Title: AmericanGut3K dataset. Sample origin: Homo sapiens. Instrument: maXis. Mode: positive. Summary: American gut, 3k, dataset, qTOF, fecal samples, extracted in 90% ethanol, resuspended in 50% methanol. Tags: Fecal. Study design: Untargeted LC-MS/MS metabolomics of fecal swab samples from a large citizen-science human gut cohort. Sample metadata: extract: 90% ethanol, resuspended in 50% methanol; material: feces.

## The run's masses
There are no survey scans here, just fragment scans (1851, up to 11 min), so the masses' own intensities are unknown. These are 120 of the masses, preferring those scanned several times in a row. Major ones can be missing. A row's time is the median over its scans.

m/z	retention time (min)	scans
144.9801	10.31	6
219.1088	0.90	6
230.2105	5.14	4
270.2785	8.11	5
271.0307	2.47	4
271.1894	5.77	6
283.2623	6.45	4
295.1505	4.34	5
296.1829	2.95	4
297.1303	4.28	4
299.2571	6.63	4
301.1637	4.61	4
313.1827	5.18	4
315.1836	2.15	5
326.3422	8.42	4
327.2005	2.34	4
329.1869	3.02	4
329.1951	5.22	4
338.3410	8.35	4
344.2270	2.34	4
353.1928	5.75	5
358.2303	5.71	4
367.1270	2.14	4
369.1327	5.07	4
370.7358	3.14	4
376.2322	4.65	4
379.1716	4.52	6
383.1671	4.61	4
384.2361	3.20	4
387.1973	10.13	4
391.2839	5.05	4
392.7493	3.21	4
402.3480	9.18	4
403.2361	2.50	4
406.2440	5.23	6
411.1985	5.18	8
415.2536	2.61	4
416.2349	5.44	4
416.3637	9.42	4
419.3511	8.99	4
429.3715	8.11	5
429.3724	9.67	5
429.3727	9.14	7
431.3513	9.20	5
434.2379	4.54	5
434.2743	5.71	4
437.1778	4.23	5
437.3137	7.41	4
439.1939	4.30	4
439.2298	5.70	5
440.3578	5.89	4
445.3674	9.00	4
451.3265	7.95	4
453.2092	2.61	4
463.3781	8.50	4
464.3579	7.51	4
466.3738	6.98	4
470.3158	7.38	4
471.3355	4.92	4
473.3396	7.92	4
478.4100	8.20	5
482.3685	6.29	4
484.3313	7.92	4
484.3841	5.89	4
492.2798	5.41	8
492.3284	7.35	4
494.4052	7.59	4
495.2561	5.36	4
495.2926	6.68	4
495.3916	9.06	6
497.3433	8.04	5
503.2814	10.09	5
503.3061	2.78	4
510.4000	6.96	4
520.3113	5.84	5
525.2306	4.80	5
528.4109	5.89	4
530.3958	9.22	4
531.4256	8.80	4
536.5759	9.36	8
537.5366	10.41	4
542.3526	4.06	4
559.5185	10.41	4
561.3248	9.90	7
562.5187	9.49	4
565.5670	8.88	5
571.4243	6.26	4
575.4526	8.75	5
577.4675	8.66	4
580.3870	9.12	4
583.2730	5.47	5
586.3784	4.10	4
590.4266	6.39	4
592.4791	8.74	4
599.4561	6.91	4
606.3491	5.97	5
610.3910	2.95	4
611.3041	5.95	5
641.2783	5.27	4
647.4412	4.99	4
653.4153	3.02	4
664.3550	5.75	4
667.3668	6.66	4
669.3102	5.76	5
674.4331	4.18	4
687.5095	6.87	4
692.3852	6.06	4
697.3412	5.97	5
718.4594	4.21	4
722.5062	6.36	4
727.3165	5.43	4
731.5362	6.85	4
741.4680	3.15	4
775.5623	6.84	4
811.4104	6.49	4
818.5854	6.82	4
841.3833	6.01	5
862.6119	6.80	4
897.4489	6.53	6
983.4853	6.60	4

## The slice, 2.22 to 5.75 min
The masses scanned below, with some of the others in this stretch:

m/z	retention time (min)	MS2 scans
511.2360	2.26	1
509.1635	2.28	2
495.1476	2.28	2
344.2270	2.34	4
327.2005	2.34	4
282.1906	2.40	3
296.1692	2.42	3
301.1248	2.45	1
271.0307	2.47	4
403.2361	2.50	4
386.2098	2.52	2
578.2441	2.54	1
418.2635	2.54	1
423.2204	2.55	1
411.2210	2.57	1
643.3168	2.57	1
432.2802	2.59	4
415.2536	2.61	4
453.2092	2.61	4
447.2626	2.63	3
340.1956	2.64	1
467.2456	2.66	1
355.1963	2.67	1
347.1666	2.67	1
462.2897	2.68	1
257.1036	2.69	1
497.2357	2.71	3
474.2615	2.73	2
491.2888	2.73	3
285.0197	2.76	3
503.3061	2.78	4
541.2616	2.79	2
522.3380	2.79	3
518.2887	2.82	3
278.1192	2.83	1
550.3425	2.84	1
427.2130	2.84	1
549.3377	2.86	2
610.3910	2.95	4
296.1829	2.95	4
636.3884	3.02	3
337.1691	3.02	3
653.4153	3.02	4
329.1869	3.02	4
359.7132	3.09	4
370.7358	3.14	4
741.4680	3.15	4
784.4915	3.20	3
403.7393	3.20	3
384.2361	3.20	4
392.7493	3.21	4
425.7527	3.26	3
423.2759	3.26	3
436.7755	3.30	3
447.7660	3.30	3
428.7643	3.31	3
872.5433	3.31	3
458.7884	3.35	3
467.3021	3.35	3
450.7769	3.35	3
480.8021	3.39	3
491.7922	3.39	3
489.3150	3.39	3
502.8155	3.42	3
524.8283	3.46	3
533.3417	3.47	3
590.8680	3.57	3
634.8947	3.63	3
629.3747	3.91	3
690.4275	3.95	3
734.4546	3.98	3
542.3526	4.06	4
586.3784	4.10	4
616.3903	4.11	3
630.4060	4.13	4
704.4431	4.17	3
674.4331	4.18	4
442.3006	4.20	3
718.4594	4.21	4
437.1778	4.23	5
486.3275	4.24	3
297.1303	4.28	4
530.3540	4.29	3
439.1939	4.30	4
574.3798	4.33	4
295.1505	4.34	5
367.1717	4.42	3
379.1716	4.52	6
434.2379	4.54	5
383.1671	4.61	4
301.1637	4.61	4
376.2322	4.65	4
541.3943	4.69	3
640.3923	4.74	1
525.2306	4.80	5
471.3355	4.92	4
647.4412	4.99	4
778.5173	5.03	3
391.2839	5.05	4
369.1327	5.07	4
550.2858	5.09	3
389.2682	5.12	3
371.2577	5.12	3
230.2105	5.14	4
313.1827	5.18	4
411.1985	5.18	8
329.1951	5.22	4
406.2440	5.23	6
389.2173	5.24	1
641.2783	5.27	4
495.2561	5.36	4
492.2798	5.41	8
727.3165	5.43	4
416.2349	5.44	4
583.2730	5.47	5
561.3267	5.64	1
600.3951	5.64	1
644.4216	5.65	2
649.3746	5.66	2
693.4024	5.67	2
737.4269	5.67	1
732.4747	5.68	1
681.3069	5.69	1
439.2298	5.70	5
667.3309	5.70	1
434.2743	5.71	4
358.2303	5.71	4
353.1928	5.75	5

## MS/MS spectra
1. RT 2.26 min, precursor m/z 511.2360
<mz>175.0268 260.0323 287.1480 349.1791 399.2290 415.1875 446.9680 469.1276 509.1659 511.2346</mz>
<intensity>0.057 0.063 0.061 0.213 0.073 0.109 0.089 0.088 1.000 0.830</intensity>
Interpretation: Best ion formula, uncertain: C20H40NaO13+. This ion alone may not settle the call. Much of the strong signal is not assigned to this ion.

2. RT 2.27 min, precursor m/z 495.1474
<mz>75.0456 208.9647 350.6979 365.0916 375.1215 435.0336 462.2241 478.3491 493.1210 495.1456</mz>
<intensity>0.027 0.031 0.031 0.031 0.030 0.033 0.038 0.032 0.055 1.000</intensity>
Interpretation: Best ion formula, uncertain: C21H28NaO12+.

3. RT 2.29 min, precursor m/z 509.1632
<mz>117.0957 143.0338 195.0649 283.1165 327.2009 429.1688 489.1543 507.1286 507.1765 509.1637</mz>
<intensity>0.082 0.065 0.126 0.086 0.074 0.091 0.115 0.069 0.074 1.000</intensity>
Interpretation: Best ion formula, uncertain: C22H30NaO12+. A better scan would help confirm this.

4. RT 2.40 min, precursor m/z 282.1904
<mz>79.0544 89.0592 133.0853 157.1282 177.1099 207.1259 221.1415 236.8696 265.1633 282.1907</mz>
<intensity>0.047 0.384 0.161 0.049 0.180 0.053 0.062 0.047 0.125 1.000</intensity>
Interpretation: Best ion formula, uncertain: C12H28NO6+. Confidence 0.69.
Assigned peaks: 79.0544 C6H7+; 89.0592 C4H9O2+; 133.0853 C6H13O3+; 265.1633 C12H25O6+ (NH3 lost); 282.1907 precursor

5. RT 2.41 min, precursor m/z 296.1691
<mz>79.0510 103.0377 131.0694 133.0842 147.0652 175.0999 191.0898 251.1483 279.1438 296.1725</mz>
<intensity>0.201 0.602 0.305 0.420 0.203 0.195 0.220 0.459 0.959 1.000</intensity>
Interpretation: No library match. Ranked ion formulas (unconfirmed): C12H26NO7+ 0.52. The first would be C12H22O7 as [M+NH4]+. Assuming C12H26NO7+: assigned product ions: 279.1438 C12H23O7+, 251.1483 C11H23O6+, 191.0898 C8H15O5+, 147.0652 C6H11O4+, 131.0694 C6H11O3+, 103.0377 C4H7O3+. Precursor loses CH3NO to 251.1483.

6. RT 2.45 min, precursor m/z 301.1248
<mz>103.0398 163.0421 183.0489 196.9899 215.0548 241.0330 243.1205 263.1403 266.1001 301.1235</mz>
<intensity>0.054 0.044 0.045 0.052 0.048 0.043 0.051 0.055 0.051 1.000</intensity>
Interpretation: Best ion formula, uncertain: C12H22NaO7+. This ion alone may not settle the call.

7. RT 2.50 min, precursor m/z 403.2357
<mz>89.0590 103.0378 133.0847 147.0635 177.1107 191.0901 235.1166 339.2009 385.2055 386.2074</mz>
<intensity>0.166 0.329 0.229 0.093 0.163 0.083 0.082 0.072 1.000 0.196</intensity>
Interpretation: Probably not a sample metabolite as such: magnesium adduct ion, MgC14H36N4O6Na+. Confidence 0.73.

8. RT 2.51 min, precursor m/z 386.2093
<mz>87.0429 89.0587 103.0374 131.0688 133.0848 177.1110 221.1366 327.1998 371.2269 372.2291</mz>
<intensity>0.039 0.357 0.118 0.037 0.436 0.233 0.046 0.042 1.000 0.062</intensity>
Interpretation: Probably not a sample metabolite as such: magnesium adduct ion, MgC13H34N2O9+. A better scan would help confirm this. Confidence 0.72.

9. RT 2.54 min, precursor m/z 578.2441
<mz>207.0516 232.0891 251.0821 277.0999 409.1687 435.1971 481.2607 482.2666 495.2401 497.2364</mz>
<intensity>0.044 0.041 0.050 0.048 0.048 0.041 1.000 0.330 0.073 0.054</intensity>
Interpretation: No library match. Ranked ion formulas (unconfirmed): C30H41KN3O4S+ 0.60. The first would be C30H41N3O4S as [M+K]+. Assuming C30H41KN3O4S+: assigned ions: 481.2607 C30H38KN2O+, 207.0516 C8H12KN2O2+.

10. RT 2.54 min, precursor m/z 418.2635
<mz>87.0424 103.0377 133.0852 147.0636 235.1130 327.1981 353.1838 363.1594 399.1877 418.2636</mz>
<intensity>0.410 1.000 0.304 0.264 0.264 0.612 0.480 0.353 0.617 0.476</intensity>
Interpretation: Best ion formula, uncertain: C21H40NO5S+. This spectrum alone may not be enough to confirm it. Much of the strong signal is not assigned to this ion.

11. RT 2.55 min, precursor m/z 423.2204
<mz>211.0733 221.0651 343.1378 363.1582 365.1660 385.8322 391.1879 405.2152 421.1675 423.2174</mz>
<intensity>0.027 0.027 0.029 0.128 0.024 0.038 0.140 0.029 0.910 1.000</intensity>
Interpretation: Best ion formula, uncertain: C26H32ClN2O+.

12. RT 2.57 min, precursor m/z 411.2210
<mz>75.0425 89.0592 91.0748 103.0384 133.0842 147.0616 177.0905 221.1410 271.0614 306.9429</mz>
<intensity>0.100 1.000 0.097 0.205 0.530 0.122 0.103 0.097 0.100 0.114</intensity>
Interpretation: Best ion formula, uncertain: C18H35O10+. Confidence 0.57.
Assigned peaks: 89.0592 C4H9O2+; 91.0748 C4H11O2+; 103.0384 C4H7O3+; 177.0905 C11H13O2+

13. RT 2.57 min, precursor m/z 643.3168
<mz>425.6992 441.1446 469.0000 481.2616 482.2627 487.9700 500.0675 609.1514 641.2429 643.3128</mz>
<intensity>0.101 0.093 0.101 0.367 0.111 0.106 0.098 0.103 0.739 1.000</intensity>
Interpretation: Best ion formula, uncertain: C26H52NaO16+. A better scan would help confirm this.

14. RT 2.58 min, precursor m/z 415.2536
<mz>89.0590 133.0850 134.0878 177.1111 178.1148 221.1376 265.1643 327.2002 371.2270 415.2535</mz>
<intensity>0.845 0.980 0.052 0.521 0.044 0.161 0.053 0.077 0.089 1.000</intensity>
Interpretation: Level 2: Nonaethylene glycol | C18H38O10 | [M+H]+ | OCCOCCOCCOCCOCCOCCOCCOCCOCCO.
Assigned peaks: 89.0590 C4H9O2+ (*CCOCCO); 133.0850 C6H13O3+ (*CCOCCOCCO); 221.1376 C10H21O5+ (*CCOCCOCCOCCOCCO); 265.1643 C12H25O6+ (*CCOCCOCCOCCOCCOCCO); 327.2002 C14H31O8+ (*OCCOCCOCCOCCOCCOCCOCCO); 371.2270 C16H35O9+ (C2H4O lost); 415.2535 precursor

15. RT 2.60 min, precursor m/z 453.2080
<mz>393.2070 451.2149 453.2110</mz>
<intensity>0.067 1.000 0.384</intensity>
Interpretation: Comes out with scan 14, and the two masses fit one molecule, C18H38O10, as [M+H]+ there and [M+K]+ here. That would make the ion C18H38KO10+.

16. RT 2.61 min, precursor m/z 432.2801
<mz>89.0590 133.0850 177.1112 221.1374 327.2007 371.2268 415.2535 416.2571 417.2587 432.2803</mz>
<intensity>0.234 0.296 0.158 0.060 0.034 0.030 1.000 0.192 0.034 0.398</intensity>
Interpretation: Appears at about the same time as scan 14, and the two masses fit one molecule, C18H38O10, as [M+H]+ there and [M+NH4]+ here. Likely Nonaethylene glycol, OCCOCCOCCOCCOCCOCCOCCOCCOCCO (C18H38O10, [M+NH4]+). Confidence 0.87. Class: Organooxygen compounds.
Possible structures for C18H38O10 [M+NH4]+ (probability): Nonaethylene glycol, OCCOCCOCCOCCOCCOCCOCCOCCOCCO 0.87; none of these 0.13
Assigned peaks: 89.0590 C4H9O2+ (*CCOCCO); 133.0850 C6H13O3+ (*CCOCCOCCO); 221.1374 C10H21O5+ (*CCOCCOCCOCCOCCO); 415.2535 C18H39O10+ (NH3 lost); 432.2803 precursor

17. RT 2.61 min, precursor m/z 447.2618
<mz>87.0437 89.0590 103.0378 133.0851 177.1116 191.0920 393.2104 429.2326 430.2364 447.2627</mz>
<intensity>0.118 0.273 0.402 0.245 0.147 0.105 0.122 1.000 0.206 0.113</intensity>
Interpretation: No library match. Formula: undetermined. By mass alone: 103.0378 C4H7O3+, 89.0590 C4H9O2+, 87.0437 C4H7O2+. Possible markers: 89.0590 (polyethylene glycol unit).

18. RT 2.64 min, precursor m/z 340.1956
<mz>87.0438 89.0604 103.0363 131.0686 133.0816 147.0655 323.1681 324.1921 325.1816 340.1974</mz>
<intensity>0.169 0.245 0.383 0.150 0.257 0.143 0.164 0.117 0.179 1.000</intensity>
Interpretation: Best ion formula, uncertain: C14H30NO8+. A better scan would help confirm this.

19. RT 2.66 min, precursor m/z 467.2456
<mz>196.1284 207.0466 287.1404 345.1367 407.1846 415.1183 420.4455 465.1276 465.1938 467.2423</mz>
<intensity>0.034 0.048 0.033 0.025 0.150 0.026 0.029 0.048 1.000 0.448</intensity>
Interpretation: Best ion formula, uncertain: C19H40NaO11+. This ion alone may not settle the call. Much of the strong signal is not assigned to this ion.

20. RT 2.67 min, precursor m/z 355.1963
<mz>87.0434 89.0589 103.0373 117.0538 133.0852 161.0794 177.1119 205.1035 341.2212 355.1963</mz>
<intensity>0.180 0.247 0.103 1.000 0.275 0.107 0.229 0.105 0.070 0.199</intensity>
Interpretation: C15H31O9+; most likely C15H30O9 as [M+H]+. No structure assigned. Confidence 0.79. Class: Carboxylic acids and derivatives.
Possible structures for C15H30O9 [M+H]+ (probability): O=C(O)CCOCCOCCOCCOCCOCCOCCO 0.38; COC(=O)COCCOCCOCCOCCOCCOCCO 0.12; COCC(=O)OCCOCCOCCOCCOCCOCCO 0.11; none of these 0.39
Assigned peaks: 87.0434 C4H7O2+; 89.0589 C4H9O2+; 117.0538 C5H9O3+; 133.0852 C6H13O3+; 355.1963 precursor

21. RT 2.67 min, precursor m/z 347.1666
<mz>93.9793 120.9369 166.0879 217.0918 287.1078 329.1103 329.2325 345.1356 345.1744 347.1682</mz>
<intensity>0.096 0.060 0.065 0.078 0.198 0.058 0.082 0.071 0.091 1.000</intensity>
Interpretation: The ion is C14H28NaO8+. This ion alone may not settle the call.

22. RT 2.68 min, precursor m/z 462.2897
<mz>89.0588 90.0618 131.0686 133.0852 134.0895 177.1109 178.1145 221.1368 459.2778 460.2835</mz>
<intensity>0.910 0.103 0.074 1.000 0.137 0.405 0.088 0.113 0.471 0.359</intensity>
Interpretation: C19H44NO11+; most likely C19H40O11 as [M+NH4]+. No structure assigned. A better scan would help confirm this. Confidence 0.87.
Possible structures for C19H40O11 [M+NH4]+ (probability): OCCOCCOCCOCCOCCOCCOCCOCCOCCOCO 0.23; COC(O)COCCOCCOCCOCCOCCOCCOCCOCCO 0.03; none of these 0.74
Assigned peaks: 89.0588 C4H9O2+; 133.0852 C6H13O3+; 221.1368 C10H21O5+

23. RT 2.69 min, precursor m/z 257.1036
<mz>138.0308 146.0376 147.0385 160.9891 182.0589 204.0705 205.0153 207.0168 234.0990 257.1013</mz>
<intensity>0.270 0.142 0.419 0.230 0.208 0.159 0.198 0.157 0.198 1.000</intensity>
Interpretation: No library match. Formula: undetermined.

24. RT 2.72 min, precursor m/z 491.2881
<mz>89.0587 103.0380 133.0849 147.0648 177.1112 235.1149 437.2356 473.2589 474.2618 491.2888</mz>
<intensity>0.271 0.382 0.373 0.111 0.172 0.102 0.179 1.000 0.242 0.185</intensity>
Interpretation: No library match. Formula: undetermined. By mass alone: 103.0380 C4H7O3+, 89.0587 C4H9O2+. Possible markers: 89.0587 (polyethylene glycol unit).

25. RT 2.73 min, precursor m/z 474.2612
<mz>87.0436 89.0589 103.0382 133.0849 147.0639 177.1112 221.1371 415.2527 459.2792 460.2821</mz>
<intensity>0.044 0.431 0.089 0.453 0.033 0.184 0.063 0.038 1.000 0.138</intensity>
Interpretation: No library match. Formula: undetermined. By mass alone: 103.0382 C4H7O3+, 89.0589 C4H9O2+. Possible markers: 89.0589 (polyethylene glycol unit).

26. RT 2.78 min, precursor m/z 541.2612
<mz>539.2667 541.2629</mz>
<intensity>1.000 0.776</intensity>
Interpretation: Best ion formula, uncertain: C22H46KO12+. This ion alone may not settle the call.

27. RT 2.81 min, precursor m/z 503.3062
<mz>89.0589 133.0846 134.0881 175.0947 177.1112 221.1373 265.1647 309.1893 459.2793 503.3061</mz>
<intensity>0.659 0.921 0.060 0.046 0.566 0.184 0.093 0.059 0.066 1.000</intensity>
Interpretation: [M+H]+, C22H46O12, OCCOCCOCCOCCOCCOCCOCCOCCOCCOCCOCCO, undecaethylene glycol [level 2].
Assigned peaks: 89.0589 C4H9O2+ (*CCOCCO); 133.0846 C6H13O3+ (*CCOCCOCCO); 221.1373 C10H21O5+ (*CCOCCOCCOCCOCCO); 265.1647 C12H25O6+ (*CCOCCOCCOCCOCCOCCO); 503.3061 precursor

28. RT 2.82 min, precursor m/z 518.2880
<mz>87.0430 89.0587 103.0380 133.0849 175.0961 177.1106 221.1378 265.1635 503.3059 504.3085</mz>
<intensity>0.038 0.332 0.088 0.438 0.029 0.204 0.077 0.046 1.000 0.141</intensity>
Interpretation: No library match. Formula: undetermined. By mass alone: 103.0380 C4H7O3+, 89.0587 C4H9O2+. Possible markers: 89.0587 (polyethylene glycol unit).

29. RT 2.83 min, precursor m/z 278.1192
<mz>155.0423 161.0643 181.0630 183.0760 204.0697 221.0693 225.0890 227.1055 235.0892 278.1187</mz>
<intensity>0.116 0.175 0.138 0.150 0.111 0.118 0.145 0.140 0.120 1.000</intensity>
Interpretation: Best ion formula, uncertain: C18H16NO2+. A better scan would help confirm this.

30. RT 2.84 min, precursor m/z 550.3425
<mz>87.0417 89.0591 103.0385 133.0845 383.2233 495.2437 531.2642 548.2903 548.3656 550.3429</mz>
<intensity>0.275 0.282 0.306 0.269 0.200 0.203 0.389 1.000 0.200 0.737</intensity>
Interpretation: Best ion formula, uncertain: C23H52NO13+. A better scan would help confirm this. Much of the strong signal is not assigned to this ion.

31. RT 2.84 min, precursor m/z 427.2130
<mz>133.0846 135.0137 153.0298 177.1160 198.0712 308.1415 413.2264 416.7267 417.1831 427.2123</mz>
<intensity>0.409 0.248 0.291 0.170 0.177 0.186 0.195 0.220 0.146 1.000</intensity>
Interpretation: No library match. Formula: undetermined.

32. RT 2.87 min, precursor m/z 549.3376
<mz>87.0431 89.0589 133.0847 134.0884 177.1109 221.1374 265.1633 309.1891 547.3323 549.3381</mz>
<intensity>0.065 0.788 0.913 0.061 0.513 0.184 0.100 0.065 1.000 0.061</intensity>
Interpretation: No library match. Formula: undetermined. By mass alone: 89.0589 C4H9O2+, 87.0431 C4H7O2+. Possible markers: 89.0589 (polyethylene glycol unit).

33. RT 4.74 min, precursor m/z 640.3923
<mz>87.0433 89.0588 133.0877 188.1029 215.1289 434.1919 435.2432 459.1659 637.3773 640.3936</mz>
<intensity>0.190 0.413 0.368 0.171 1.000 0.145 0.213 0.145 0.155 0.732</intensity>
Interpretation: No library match. Formula: undetermined. By mass alone: 89.0588 C4H9O2+, 87.0433 C4H7O2+. Possible markers: 89.0588 (polyethylene glycol unit).

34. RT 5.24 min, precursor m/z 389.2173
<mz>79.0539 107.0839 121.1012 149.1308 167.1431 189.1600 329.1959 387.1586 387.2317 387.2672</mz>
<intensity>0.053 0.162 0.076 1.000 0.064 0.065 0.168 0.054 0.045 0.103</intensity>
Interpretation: Best ion formula, uncertain: C19H33O8+. This ion alone may not settle the call. Much of the strong signal is not assigned to this ion.

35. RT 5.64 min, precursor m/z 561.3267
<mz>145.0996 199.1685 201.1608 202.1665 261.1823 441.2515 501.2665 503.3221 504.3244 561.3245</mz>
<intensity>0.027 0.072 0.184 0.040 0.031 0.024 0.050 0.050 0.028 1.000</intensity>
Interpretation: C26H50NaO11+; most likely C26H50O11 as [M+Na]+. No structure assigned. A better scan would help confirm this. Confidence 0.90.
Possible structures for C26H50O11 [M+Na]+ (probability): CCCCCCCCCC(=O)OCCOCCOCCOCCOCCOCCOCCOCC(=O)O 0.38; none of these 0.62
Assigned peaks: 199.1685 C12H23O2+; 261.1823 C15H26NaO2+; 501.2665 C23H42NaO10+ (C3H8O lost); 503.3221 C26H47O9+; 561.3245 precursor

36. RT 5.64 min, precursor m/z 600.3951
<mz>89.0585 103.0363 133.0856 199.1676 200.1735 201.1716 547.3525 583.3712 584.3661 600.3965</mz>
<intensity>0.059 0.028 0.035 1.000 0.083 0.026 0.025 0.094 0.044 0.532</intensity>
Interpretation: Likely CCCCCCCCCC(=O)OCCOCCOCCOCCOCCOCCOCCOCCOCC(=O)O (C28H54O12, [M+NH4]+). Confidence 0.77.
Possible structures for C28H54O12 [M+NH4]+ (probability): CCCCCCCCCC(=O)OCCOCCOCCOCCOCCOCCOCCOCCOCC(=O)O 0.77; none of these 0.23
Assigned peaks: 89.0585 C4H9O2+; 199.1676 C12H23O2+ (*CCOC(=O)CCCCCCCCC); 583.3712 C28H55O12+ (NH3 lost); 584.3661 C27H54NO12+ (CH4 lost); 600.3965 precursor

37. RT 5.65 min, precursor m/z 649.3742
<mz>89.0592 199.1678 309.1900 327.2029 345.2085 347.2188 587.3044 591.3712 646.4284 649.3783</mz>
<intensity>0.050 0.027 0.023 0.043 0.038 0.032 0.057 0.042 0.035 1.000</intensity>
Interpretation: Best ion formula, uncertain: C30H58NaO13+. A better scan would help confirm this.

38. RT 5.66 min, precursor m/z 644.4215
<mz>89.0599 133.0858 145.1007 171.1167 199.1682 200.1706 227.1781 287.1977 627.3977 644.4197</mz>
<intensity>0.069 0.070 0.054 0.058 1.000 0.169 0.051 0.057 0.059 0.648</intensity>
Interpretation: Likely CCCCCCCCCC(=O)OCCOCCOCCOCCOCCOCCOCCOCCOCCOCC(=O)O (C30H58O13, [M+NH4]+). Confidence 0.74.
Possible structures for C30H58O13 [M+NH4]+ (probability): CCCCCCCCCC(=O)OCCOCCOCCOCCOCCOCCOCCOCCOCCOCC(=O)O 0.74; none of these 0.26
Assigned peaks: 89.0599 C4H9O2+; 133.0858 C6H13O3+; 145.1007 C11H13+; 171.1167 C13H15+; 199.1682 C12H23O2+ (*CCOC(=O)CCCCCCCCC); 227.1781 C17H23+; 627.3977 C30H59O13+ (NH3 lost); 644.4197 precursor

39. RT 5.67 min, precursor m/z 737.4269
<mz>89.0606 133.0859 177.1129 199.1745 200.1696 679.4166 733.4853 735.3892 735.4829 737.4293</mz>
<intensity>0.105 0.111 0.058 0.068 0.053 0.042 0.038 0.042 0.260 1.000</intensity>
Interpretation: Best ion formula, uncertain: C34H66NaO15+. This ion alone may not settle the call.

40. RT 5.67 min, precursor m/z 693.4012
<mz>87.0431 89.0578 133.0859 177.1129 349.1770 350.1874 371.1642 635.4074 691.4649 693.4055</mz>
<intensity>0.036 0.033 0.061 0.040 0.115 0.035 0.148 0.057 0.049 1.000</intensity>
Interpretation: Best ion formula, uncertain: C32H62NaO14+. This ion alone may not settle the call.

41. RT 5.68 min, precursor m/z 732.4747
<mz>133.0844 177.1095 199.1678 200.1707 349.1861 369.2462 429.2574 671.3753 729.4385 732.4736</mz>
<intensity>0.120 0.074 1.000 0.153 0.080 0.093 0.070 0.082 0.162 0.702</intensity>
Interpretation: Best ion formula, uncertain: C34H70NO15+. Confidence 0.54.
Possible structures for C34H66O15 [M+NH4]+ (probability): CCCCCCCCCC(=O)OCCOCCOCCOCCOCCOCCOCCOCCOCCOCCOCCOCC(=O)O 0.11; none of these 0.89
Assigned peaks: 199.1678 C12H23O2+; 349.1861 C16H29O8+; 369.2462 C17H37O8+; 732.4736 precursor

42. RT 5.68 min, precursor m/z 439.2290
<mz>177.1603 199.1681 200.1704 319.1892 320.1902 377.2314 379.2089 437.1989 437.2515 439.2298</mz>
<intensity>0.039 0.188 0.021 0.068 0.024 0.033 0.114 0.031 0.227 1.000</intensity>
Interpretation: C21H36NaO8+; most likely C21H36O8 as [M+Na]+. No structure assigned. Confidence 0.93.
Assigned peaks: 199.1681 C12H23O2+; 377.2314 C20H34NaO5+ (CH2O3 lost); 379.2089 C19H32NaO6+ (C2H4O2 lost); 439.2298 precursor

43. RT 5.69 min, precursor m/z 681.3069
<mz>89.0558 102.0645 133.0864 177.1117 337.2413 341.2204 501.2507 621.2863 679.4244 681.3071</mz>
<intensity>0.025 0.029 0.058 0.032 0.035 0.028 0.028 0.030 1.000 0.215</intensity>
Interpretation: Best ion formula, uncertain: C32H50NaO14+. A better scan would help confirm this. Much of the strong signal is not assigned to this ion.

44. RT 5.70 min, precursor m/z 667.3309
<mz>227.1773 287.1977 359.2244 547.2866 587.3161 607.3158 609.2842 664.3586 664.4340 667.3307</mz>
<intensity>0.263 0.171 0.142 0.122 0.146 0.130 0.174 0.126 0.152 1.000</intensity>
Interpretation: Best ion formula, uncertain: C32H52NaO13+. A better scan would help confirm this. Confidence 0.80.
Assigned peaks: 287.1977 C17H28NaO2+; 587.3161 C31H48NaO9+ (CH4O4 lost); 609.2842 C29H46NaO12+ (C3H6O lost); 667.3307 precursor

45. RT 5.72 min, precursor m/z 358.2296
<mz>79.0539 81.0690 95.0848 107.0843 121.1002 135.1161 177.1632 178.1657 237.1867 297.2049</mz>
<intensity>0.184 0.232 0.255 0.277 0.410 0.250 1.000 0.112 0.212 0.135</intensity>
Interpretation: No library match. Formula: undetermined. By mass alone: 135.1161 C10H15+, 121.1002 C9H13+, 95.0848 C7H11+, 81.0690 C6H9+, 79.0539 C6H7+.

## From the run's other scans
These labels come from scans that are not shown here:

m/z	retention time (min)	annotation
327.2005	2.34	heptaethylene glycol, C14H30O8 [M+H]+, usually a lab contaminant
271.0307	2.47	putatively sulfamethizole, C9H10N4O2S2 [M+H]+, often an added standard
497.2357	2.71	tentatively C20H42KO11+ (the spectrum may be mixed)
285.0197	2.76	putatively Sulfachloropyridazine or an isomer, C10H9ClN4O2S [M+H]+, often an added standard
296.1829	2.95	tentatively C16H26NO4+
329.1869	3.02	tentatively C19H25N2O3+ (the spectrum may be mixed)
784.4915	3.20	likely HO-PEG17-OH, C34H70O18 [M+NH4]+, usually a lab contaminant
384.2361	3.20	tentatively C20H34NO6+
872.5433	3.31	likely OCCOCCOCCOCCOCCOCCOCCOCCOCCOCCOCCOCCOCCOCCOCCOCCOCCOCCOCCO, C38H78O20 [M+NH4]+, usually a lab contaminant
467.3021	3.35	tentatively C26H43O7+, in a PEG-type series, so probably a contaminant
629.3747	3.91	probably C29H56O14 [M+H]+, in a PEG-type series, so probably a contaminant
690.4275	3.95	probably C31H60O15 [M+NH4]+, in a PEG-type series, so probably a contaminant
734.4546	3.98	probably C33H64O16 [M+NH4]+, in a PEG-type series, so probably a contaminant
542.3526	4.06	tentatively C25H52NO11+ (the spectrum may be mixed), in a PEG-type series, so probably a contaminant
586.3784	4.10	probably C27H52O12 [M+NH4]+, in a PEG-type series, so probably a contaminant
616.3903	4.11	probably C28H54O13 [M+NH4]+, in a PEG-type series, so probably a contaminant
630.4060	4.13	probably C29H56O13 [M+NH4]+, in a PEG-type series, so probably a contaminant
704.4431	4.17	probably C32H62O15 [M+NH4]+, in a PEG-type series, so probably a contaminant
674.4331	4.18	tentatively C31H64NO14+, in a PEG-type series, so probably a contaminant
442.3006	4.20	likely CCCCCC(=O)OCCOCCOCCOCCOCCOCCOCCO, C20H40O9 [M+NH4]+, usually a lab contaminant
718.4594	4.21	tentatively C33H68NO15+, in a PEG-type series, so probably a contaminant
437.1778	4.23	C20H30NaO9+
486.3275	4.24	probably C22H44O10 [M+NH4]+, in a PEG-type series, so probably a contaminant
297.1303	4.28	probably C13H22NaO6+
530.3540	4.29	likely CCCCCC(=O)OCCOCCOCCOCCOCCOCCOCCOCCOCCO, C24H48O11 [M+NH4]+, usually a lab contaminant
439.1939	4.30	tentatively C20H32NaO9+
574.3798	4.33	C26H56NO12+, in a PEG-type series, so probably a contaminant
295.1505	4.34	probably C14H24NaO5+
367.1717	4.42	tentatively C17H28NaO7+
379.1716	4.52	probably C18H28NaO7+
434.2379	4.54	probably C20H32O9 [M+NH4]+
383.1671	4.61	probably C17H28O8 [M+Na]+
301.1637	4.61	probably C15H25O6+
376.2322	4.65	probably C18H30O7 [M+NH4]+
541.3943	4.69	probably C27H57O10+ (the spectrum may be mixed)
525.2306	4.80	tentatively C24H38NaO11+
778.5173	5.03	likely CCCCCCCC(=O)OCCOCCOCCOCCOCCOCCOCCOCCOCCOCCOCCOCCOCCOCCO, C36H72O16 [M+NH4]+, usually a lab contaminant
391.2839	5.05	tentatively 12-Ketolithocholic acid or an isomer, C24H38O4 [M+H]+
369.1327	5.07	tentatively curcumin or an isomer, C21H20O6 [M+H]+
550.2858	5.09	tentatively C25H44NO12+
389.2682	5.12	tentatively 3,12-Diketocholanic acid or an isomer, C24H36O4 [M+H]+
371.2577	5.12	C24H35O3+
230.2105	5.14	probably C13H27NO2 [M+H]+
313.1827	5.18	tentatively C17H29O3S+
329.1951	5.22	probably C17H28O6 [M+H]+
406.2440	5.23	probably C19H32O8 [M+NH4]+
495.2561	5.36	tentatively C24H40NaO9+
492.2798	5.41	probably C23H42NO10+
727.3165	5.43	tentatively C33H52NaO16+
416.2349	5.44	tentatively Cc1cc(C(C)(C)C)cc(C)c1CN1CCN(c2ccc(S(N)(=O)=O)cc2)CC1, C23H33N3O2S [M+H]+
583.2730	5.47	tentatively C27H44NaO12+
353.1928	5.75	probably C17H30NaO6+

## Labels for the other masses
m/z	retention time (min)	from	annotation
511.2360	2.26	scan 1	tentatively C20H40NaO13+ (the spectrum may be mixed)
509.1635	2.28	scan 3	tentatively C22H30NaO12+
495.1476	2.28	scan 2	tentatively C21H28NaO12+
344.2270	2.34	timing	probably [M+NH4]+ of the molecule that gives 327.2005 (heptaethylene glycol), usually a lab contaminant
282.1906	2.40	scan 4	tentatively C12H28NO6+
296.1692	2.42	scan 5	unassigned
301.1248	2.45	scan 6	tentatively C12H22NaO7+
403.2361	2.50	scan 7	probably a magnesium adduct ion
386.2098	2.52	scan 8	probably a magnesium adduct ion
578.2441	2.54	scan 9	unassigned
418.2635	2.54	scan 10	tentatively C21H40NO5S+ (the spectrum may be mixed)
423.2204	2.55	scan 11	tentatively C26H32ClN2O+
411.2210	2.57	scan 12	tentatively C18H35O10+
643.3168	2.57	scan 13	tentatively C26H52NaO16+
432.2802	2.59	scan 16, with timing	probably [M+NH4]+ of the molecule that gives 415.2536 (putatively Nonaethylene glycol), usually a lab contaminant
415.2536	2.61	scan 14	putatively Nonaethylene glycol, C18H38O10 [M+H]+, usually a lab contaminant
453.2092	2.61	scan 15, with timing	probably [M+K]+ of the molecule that gives 415.2536 (putatively Nonaethylene glycol), usually a lab contaminant
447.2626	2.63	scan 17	unassigned
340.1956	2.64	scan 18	tentatively C14H30NO8+
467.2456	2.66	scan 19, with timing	probably [M+Na]+ of the molecule that gives 462.2897 (C19H40O11)
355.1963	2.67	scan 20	probably C15H30O9 [M+H]+
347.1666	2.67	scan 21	probably C14H28NaO8+
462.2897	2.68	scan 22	probably C19H40O11 [M+NH4]+
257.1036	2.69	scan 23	unassigned
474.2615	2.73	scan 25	unassigned
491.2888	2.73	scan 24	unassigned
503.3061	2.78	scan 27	putatively undecaethylene glycol, C22H46O12 [M+H]+, usually a lab contaminant
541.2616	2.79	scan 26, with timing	probably [M+K]+ of the molecule that gives 503.3061 (putatively undecaethylene glycol), usually a lab contaminant
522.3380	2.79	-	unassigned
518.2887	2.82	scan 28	unassigned
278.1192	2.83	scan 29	tentatively C18H16NO2+, in a PEG-type series, so probably a contaminant
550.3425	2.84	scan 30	tentatively C23H52NO13+ (the spectrum may be mixed)
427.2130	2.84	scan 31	unassigned
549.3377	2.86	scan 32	unassigned
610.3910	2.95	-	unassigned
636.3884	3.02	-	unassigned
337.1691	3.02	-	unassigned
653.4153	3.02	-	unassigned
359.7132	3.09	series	likely a PEG-type polymer or detergent, in a series 44.026 Da apart in neutral mass
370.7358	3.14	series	likely a PEG-type polymer or detergent, in a series 44.026 Da apart in neutral mass
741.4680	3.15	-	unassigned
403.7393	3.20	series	likely a PEG-type polymer or detergent, in a series 44.026 Da apart in neutral mass
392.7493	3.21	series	likely a PEG-type polymer or detergent, in a series 44.026 Da apart in neutral mass
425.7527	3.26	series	likely a PEG-type polymer or detergent, in a series 44.026 Da apart in neutral mass
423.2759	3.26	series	likely a PEG-type polymer or detergent, in a series 44.026 Da apart in neutral mass
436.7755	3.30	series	likely a PEG-type polymer or detergent, in a series 44.026 Da apart in neutral mass
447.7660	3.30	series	likely a PEG-type polymer or detergent, in a series 44.026 Da apart in neutral mass
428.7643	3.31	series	likely a PEG-type polymer or detergent, in a series 44.026 Da apart in neutral mass
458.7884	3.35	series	likely a PEG-type polymer or detergent, in a series 44.026 Da apart in neutral mass
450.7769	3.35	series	likely a PEG-type polymer or detergent, in a series 44.026 Da apart in neutral mass
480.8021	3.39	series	likely a PEG-type polymer or detergent, in a series 44.026 Da apart in neutral mass
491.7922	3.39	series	likely a PEG-type polymer or detergent, in a series 44.026 Da apart in neutral mass
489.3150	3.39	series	likely a PEG-type polymer or detergent, in a series 44.026 Da apart in neutral mass
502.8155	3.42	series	likely a PEG-type polymer or detergent, in a series 44.026 Da apart in neutral mass
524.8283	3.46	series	likely a PEG-type polymer or detergent, in a series 44.026 Da apart in neutral mass
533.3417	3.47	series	likely a PEG-type polymer or detergent, in a series 44.026 Da apart in neutral mass
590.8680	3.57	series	likely a PEG-type polymer or detergent, in a series 44.026 Da apart in neutral mass
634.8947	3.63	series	likely a PEG-type polymer or detergent, in a series 44.026 Da apart in neutral mass
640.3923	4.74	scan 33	unassigned
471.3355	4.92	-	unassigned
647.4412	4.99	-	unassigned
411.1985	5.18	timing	probably [M+Na]+ of the molecule that gives 406.2440 (C19H32O8)
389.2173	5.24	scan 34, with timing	probably [M+H]+ of the molecule that gives 406.2440 (C19H32O8)
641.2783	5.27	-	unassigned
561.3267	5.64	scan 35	probably C26H50O11 [M+Na]+, in a PEG-type series, so probably a contaminant
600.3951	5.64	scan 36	likely CCCCCCCCCC(=O)OCCOCCOCCOCCOCCOCCOCCOCCOCC(=O)O, C28H54O12 [M+NH4]+, usually a lab contaminant
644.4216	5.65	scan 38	likely CCCCCCCCCC(=O)OCCOCCOCCOCCOCCOCCOCCOCCOCCOCC(=O)O, C30H58O13 [M+NH4]+, usually a lab contaminant
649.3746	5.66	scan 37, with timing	probably [M+Na]+ of the molecule that gives 644.4216 (C30H58O13), usually a lab contaminant
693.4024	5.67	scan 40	tentatively C32H62NaO14+, in a PEG-type series, so probably a contaminant
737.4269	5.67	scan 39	tentatively C34H66NaO15+, in a PEG-type series, so probably a contaminant
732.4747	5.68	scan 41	tentatively C34H70NO15+
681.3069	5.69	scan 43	tentatively C32H50NaO14+ (the spectrum may be mixed)
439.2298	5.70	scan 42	probably C21H36O8 [M+Na]+
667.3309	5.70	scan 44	tentatively C32H52NaO13+
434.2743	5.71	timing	probably [M+NH4]+ of the molecule that gives 439.2298 (C21H36O8)
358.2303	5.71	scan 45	unassigned

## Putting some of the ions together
- At 2.34 min, 2 masses probably come from one molecule, heptaethylene glycol (C14H30O8), usually a lab contaminant: 327.2005 [M+H]+ and 344.2270 [M+NH4]+.
- At 2.61 min, 3 masses probably come from one molecule, putatively Nonaethylene glycol (C18H38O10), usually a lab contaminant: 415.2536 [M+H]+, 432.2802 [M+NH4]+ and 453.2092 [M+K]+.
- At 2.68 min, 2 masses probably come from one molecule, C19H40O11: 462.2897 [M+NH4]+ and 467.2456 [M+Na]+.
- At 2.78 min, 2 masses probably come from one molecule, putatively undecaethylene glycol (C22H46O12), usually a lab contaminant: 503.3061 [M+H]+ and 541.2616 [M+K]+.
- At 5.23 min, 3 masses probably come from one molecule, C19H32O8: 406.2440 [M+NH4]+, 389.2173 [M+H]+ and 411.1985 [M+Na]+.
- At 5.65 min, 2 masses probably come from one molecule, likely CCCCCCCCCC(=O)OCCOCCOCCOCCOCCOCCOCCOCCOCCOCC(=O)O (C30H58O13), usually a lab contaminant: 644.4216 [M+NH4]+ and 649.3746 [M+Na]+.
- At 5.70 min, 2 masses probably come from one molecule, C21H36O8: 439.2298 [M+Na]+ and 434.2743 [M+NH4]+.